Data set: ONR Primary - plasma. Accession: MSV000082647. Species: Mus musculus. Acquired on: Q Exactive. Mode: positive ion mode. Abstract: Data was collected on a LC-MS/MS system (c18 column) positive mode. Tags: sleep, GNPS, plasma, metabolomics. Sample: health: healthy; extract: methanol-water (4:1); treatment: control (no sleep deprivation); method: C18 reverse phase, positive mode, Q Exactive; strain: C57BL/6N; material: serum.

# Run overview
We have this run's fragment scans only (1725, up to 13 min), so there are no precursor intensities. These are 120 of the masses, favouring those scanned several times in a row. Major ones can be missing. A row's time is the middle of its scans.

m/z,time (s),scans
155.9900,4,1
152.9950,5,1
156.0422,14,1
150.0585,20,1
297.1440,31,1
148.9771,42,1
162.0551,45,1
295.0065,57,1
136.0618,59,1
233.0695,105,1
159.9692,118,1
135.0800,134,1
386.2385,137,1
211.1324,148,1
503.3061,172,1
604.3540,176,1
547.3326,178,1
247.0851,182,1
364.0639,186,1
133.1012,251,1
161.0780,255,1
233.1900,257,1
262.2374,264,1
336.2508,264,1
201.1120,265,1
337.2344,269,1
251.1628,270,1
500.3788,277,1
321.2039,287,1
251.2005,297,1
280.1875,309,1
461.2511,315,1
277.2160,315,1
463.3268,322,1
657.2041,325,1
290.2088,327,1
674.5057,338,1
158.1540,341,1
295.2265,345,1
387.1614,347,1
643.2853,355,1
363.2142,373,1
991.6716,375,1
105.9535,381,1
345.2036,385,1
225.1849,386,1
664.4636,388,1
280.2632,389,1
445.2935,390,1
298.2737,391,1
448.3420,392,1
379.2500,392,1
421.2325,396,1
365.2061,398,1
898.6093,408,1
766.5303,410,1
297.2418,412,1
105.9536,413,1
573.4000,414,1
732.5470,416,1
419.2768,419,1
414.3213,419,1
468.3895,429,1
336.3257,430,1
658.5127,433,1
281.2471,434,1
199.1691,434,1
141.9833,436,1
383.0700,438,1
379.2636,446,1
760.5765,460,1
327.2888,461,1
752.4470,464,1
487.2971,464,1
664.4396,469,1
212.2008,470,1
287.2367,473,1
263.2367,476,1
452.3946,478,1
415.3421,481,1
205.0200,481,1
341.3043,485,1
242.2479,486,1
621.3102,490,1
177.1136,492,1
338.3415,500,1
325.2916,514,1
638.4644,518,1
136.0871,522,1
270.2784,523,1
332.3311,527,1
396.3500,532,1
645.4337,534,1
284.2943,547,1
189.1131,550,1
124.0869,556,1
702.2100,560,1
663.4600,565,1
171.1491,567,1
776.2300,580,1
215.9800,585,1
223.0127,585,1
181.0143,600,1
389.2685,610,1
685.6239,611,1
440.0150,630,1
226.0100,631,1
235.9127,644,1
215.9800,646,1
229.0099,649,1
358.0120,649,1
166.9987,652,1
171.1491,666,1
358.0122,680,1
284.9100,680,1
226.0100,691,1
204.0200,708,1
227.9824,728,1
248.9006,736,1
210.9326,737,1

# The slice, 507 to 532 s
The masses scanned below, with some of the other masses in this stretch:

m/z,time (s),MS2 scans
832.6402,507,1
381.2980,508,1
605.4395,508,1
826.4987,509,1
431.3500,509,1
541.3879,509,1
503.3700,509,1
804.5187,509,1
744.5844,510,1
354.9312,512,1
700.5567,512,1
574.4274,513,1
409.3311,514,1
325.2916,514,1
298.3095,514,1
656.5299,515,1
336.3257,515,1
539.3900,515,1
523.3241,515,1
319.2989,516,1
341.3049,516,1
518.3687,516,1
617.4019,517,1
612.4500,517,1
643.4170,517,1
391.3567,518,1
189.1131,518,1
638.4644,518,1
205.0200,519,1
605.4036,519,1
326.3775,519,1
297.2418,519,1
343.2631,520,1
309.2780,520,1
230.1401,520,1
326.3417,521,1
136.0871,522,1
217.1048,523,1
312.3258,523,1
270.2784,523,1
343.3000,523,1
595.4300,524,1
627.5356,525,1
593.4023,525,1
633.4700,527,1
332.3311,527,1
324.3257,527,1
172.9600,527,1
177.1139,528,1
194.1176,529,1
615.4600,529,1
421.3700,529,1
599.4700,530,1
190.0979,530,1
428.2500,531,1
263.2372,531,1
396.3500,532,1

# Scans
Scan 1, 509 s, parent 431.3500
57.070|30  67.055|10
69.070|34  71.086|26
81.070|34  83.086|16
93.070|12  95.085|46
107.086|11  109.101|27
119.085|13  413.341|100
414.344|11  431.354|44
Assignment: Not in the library, but it fragments like a known compound (C=C(C)C1CCC2(C)C(CCC3C4(C)CCC(C)(C)C(O)C4CCC32C)C1(C)CCC(=O)O) offset by -28.0313 = -C2H4. (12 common, 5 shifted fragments) That gives C28H46O3 ([M+H]+). Treat the relationship as a lead only.

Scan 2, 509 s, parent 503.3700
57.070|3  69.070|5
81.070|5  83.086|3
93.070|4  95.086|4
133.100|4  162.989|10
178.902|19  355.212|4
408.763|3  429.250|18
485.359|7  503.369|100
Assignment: Losses from the precursor: H2O to 485.359. By mass alone: 95.086 C7H11+, 93.070 C7H9+, 83.086 C6H11+, 81.070 C6H9+, 69.070 C5H9+. Formula: undetermined. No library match.

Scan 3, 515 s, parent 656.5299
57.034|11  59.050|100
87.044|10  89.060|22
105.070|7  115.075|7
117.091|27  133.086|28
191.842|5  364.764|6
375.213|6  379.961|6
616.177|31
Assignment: C34H74NO10+; most likely C34H70O10 as [M+NH4]+. No structure assigned. Class: Organooxygen compounds.
Candidates for C34H70O10 [M+NH4]+, with the chance of each:
- CCCCCCCCCCCCCOCC(C)OCC(C)OCC(C)OCCOCCOCCOCCOCCOCCO, p=24%
- CCCCCCCCCCCCCCCCOCCOCCOCCOCCOCCOCCOCCOCCOCCO, p=6%
- CCCCCCCCCCCCCCOCC(C)OCC(C)OCCOCCOCCOCCOCCOCCOCCO, p=5%
- CCCCCCCCCCCOCC(C)OCC(C)OCC(C)OCC(C)OCC(C)OCCOCCOCCOCCO (in silico), p=3%
- not listed, p=62%

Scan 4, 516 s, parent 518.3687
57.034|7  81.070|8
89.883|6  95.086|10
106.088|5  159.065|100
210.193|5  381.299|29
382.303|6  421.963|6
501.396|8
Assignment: C27H52NO8+; most likely C27H48O8 as [M+NH4]+. No structure assigned.
Candidates for C27H48O8 [M+NH4]+, with the chance of each:
- 2,3-diacetyloxypropyl 12-acetyloxyoctadecanoate, CCCCCCC(CCCCCCCCCCC(=O)OCC(COC(C)=O)OC(C)=O)OC(C)=O, p=45%
- 1,3-diacetyloxypropan-2-yl 12-acetyloxyoctadecanoate, CCCCCCC(CCCCCCCCCCC(=O)OC(COC(C)=O)COC(C)=O)OC(C)=O, p=7%
- CCCCCCCC(CCCCCCCCCC(=O)OCC(COC(C)=O)OC(C)=O)OC(C)=O, p=6%
- 2,3-diacetyloxypropyl 9-acetyloxyoctadecanoate, CCCCCCCCCC(CCCCCCCC(=O)OCC(COC(C)=O)OC(C)=O)OC(C)=O, p=4%
- 1,3-diacetyloxypropan-2-yl 10-acetyloxyoctadecanoate, CCCCCCCCC(CCCCCCCCC(=O)OC(COC(C)=O)COC(C)=O)OC(C)=O, p=3%
- not listed, p=35%

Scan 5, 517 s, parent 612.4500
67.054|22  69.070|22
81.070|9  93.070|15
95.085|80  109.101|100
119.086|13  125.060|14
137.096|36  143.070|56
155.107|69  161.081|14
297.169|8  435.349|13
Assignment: Tentative composition C34H62NO8+.

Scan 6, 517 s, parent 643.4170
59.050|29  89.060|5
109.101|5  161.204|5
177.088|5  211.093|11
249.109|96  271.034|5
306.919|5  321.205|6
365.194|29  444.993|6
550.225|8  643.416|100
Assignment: By mass alone: 89.060 C4H9O2+, 59.050 C3H7O+. Formula candidates: C36H60NaO8+, score 0.37. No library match.

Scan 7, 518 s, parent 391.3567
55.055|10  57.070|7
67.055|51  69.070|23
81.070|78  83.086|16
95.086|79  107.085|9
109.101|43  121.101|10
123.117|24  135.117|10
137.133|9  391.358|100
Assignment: C26H47O2+; most likely C26H46O2 as [M+H]+. No structure assigned. Class: Fatty Acyls.

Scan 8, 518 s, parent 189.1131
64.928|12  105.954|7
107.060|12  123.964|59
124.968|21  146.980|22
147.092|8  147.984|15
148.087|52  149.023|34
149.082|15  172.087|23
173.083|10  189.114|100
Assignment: Losses from the precursor: NH3 to 172.087. Ion formula C10H13N4+; adduct and structure open. May be an in-source fragment.

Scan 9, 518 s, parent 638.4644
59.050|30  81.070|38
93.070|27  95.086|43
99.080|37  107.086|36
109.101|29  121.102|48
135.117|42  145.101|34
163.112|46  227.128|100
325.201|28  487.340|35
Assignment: Tentative composition C36H64NO8+.

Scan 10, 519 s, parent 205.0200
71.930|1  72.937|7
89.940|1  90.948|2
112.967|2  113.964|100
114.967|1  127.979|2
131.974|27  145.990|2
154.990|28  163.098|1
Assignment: Likely inorganic or metal-containing ion.

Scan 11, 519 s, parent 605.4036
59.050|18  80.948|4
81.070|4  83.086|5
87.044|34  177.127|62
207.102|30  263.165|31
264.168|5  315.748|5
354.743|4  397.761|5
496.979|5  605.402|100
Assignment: C33H58NaO8+; most likely C33H58O8 as [M+Na]+. No structure assigned. Another ion of the same compound would help confirm this.

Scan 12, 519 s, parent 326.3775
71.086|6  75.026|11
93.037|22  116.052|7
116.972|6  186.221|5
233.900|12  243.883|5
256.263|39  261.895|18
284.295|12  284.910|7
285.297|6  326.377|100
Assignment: Tentative composition C22H48N+. A better scan would help confirm this.

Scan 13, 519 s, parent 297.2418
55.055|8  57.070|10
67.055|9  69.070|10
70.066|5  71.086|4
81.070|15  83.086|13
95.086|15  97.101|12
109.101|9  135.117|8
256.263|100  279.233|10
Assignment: Ion formula C18H33O3+; adduct and structure open. Much of the strong signal is not assigned to this ion.

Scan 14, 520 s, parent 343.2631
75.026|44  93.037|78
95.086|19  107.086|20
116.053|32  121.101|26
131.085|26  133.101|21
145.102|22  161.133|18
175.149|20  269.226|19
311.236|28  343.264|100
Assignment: Losses from the precursor: CH4O to 311.236. Tentative composition C23H35O2+.

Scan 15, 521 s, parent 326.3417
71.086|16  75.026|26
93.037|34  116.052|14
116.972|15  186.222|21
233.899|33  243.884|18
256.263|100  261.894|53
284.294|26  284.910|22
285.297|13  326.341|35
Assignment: Losses from the precursor: C3H6 to 284.294. Tentative composition C21H44NO+.

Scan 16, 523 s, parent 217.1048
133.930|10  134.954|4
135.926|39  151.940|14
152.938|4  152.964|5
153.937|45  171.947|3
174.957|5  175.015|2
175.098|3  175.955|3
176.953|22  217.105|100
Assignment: Likely inorganic or metal-containing ion. A better scan would help confirm this.

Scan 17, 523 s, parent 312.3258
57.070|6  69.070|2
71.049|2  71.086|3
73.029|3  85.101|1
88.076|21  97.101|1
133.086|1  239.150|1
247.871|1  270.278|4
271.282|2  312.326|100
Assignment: Losses from the precursor: C3H6 to 270.278. Tentatively N-hexadecylbutanamide, CCCCCCCCCCCCCCCCNC(=O)CCC or a related isomer (C20H41NO, [M+H]+).
Candidates for C20H41NO [M+H]+, with the chance of each:
- N-hexadecylbutanamide, CCCCCCCCCCCCCCCCNC(=O)CCC, p=35%
- N-hexadecyl-2-methylpropanamide, CCCCCCCCCCCCCCCCNC(=O)C(C)C, p=4%
- not listed, p=61%

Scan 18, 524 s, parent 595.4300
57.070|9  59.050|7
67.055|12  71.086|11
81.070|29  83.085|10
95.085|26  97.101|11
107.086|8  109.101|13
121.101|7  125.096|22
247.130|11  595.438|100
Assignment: By mass alone: 125.096 C8H13O+, 109.101 C8H13+, 95.085 C7H11+, 81.070 C6H9+, 67.055 C5H7+. Formula candidates: C33H59N2O7+, score 0.14. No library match.

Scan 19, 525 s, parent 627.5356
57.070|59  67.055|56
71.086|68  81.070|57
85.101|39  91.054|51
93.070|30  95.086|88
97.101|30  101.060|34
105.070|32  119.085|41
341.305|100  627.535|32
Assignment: Tentative composition C41H71O4+.

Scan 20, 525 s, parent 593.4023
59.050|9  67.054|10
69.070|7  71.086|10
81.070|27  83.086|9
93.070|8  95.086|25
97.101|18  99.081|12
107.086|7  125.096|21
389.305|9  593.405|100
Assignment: C32H58NaO8+; most likely C32H58O8 as [M+Na]+. No structure assigned. A better scan would help confirm this.

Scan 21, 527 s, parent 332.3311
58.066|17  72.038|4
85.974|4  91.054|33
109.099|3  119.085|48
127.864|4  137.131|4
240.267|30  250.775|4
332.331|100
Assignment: Tentative composition C23H42N+.
Candidates for C23H42N [M]+, with the chance of each:
- dodecyl-[(4-ethylphenyl)methyl]-dimethylazanium, CCCCCCCCCCCC[N+](C)(C)Cc1ccc(CC)cc1, p=27%
- Benzyl-dimethyl-tetradecylammonium, CCCCCCCCCCCCCC[N+](C)(C)Cc1ccccc1, p=8%
- dodecyl-dimethyl-(1-phenylpropan-2-yl)azanium, CCCCCCCCCCCC[N+](C)(C)C(C)Cc1ccccc1, p=6%
- not listed, p=59%

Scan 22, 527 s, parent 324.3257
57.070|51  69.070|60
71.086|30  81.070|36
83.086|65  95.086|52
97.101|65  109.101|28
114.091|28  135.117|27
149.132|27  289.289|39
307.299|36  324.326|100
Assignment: Losses from the precursor: NH3 to 307.299, H2O + NH3 to 289.289. Likely the lipid FA 21:1 amide (C21H41NO, [M+H]+).

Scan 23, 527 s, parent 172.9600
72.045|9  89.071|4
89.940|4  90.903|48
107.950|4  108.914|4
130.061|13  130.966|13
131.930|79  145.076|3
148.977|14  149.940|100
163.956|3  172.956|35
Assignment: Likely inorganic or metal-containing ion.

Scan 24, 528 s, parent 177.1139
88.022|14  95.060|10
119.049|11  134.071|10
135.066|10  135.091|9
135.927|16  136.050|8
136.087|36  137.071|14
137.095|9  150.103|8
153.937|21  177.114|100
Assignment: Losses from the precursor: HCN to 150.103, C3H6 to 135.066. Tentative composition C9H13N4+. A better scan would help confirm this.

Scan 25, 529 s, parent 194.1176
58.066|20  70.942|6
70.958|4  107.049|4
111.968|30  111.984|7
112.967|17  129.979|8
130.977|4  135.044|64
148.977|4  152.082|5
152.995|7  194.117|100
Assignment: Losses from the precursor: C3H9N to 135.044. Tentatively (4-carboxyphenyl)methyl-trimethylazanium, C[N+](C)(C)Cc1ccc(C(=O)O)cc1 (C11H16NO2, [M]+).
Candidates for C11H16NO2 [M]+, with the chance of each:
- (4-carboxyphenyl)methyl-trimethylazanium, C[N+](C)(C)Cc1ccc(C(=O)O)cc1, p=51%
- not listed, p=49%

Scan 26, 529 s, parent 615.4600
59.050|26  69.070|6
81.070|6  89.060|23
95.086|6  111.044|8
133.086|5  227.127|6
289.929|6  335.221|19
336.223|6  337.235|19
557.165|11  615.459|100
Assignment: Tentative composition C36H64NaO6+. A better scan would help confirm this.

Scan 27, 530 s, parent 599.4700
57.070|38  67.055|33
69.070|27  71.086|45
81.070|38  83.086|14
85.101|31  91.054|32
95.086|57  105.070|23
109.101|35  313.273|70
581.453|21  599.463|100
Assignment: By mass alone: 109.101 C8H13+, 95.086 C7H11+, 81.070 C6H9+, 71.086 C5H11+, 57.070 C4H9+. Formula candidates: C35H67O5S+, score 0.16. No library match. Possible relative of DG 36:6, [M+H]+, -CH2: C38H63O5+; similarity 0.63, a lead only.

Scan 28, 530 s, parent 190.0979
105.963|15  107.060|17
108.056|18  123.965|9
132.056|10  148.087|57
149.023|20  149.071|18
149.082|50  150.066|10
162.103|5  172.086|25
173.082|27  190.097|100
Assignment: Ion formula C10H12N3O+; adduct and structure open.

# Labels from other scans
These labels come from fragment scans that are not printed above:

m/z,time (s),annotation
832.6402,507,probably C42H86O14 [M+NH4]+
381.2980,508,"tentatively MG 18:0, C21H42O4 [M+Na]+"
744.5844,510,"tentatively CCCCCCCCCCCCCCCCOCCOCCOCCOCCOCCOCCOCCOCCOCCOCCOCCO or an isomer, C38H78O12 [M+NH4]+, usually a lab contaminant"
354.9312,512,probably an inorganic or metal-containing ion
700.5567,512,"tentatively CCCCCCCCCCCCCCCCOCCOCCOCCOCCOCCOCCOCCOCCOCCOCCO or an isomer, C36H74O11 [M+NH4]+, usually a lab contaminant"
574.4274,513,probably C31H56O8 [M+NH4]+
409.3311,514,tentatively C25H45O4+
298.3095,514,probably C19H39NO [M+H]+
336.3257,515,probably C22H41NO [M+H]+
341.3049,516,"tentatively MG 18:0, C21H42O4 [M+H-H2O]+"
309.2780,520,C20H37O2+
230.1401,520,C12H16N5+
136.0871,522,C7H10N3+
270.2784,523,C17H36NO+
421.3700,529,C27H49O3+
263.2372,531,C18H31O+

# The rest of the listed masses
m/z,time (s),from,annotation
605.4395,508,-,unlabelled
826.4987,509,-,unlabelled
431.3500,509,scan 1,probably C28H46O3 [M+H]+
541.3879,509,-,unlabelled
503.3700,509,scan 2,unlabelled
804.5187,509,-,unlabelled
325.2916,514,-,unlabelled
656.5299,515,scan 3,probably C34H70O10 [M+NH4]+
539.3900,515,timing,probably [M+H-H2O]+ of the molecule that gives 574.4274 (C31H56O8)
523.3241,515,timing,probably [M+Na]+ of the molecule that gives 518.3687 (C27H48O8)
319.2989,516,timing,probably [M+H-NH3]+ of the molecule that gives 336.3257 (C22H41NO)
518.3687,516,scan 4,probably C27H48O8 [M+NH4]+
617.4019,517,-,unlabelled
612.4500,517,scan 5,tentatively C34H62NO8+
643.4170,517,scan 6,unlabelled
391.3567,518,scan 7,probably C26H46O2 [M+H]+
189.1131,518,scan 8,probably C10H13N4+
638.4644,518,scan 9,tentatively C36H64NO8+
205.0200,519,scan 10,probably an inorganic or metal-containing ion
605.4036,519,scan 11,probably C33H58O8 [M+Na]+
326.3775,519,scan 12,tentatively C22H48N+
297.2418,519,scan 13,probably C18H33O3+ (the spectrum may be mixed)
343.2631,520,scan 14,tentatively C23H35O2+
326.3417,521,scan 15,tentatively C21H44NO+
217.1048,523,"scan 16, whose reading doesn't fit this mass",unlabelled
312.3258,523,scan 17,"tentatively N-hexadecylbutanamide or an isomer, C20H41NO [M+H]+, usually a lab contaminant"
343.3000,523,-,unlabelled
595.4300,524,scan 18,unlabelled
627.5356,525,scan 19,tentatively C41H71O4+
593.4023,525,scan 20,probably C32H58O8 [M+Na]+
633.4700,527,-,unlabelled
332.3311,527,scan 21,tentatively C23H42N+
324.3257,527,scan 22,"likely FA 21:1 amide, C21H41NO [M+H]+"
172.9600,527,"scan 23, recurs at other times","probably an inorganic or metal-containing ion (perhaps background, or a peak's tail)"
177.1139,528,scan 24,tentatively C9H13N4+
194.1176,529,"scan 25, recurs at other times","tentatively (4-carboxyphenyl)methyl-trimethylazanium, C11H16NO2 [M]+, usually a lab contaminant (perhaps background, or a peak's tail)"
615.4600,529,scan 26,tentatively C36H64NaO6+
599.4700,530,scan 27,unlabelled
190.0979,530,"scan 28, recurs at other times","C10H12N3O+ (perhaps background, or a peak's tail)"
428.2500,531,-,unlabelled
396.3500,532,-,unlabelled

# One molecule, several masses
- At 513 s, 2 masses probably come from one molecule, C31H56O8: 574.4274 [M+NH4]+ and 539.3900 [M+H-H2O]+.
- At 515 s, 2 masses probably come from one molecule, C22H41NO: 336.3257 [M+H]+ and 319.2989 [M+H-NH3]+.
- At 516 s, 2 masses probably come from one molecule, C27H48O8: 518.3687 [M+NH4]+ and 523.3241 [M+Na]+.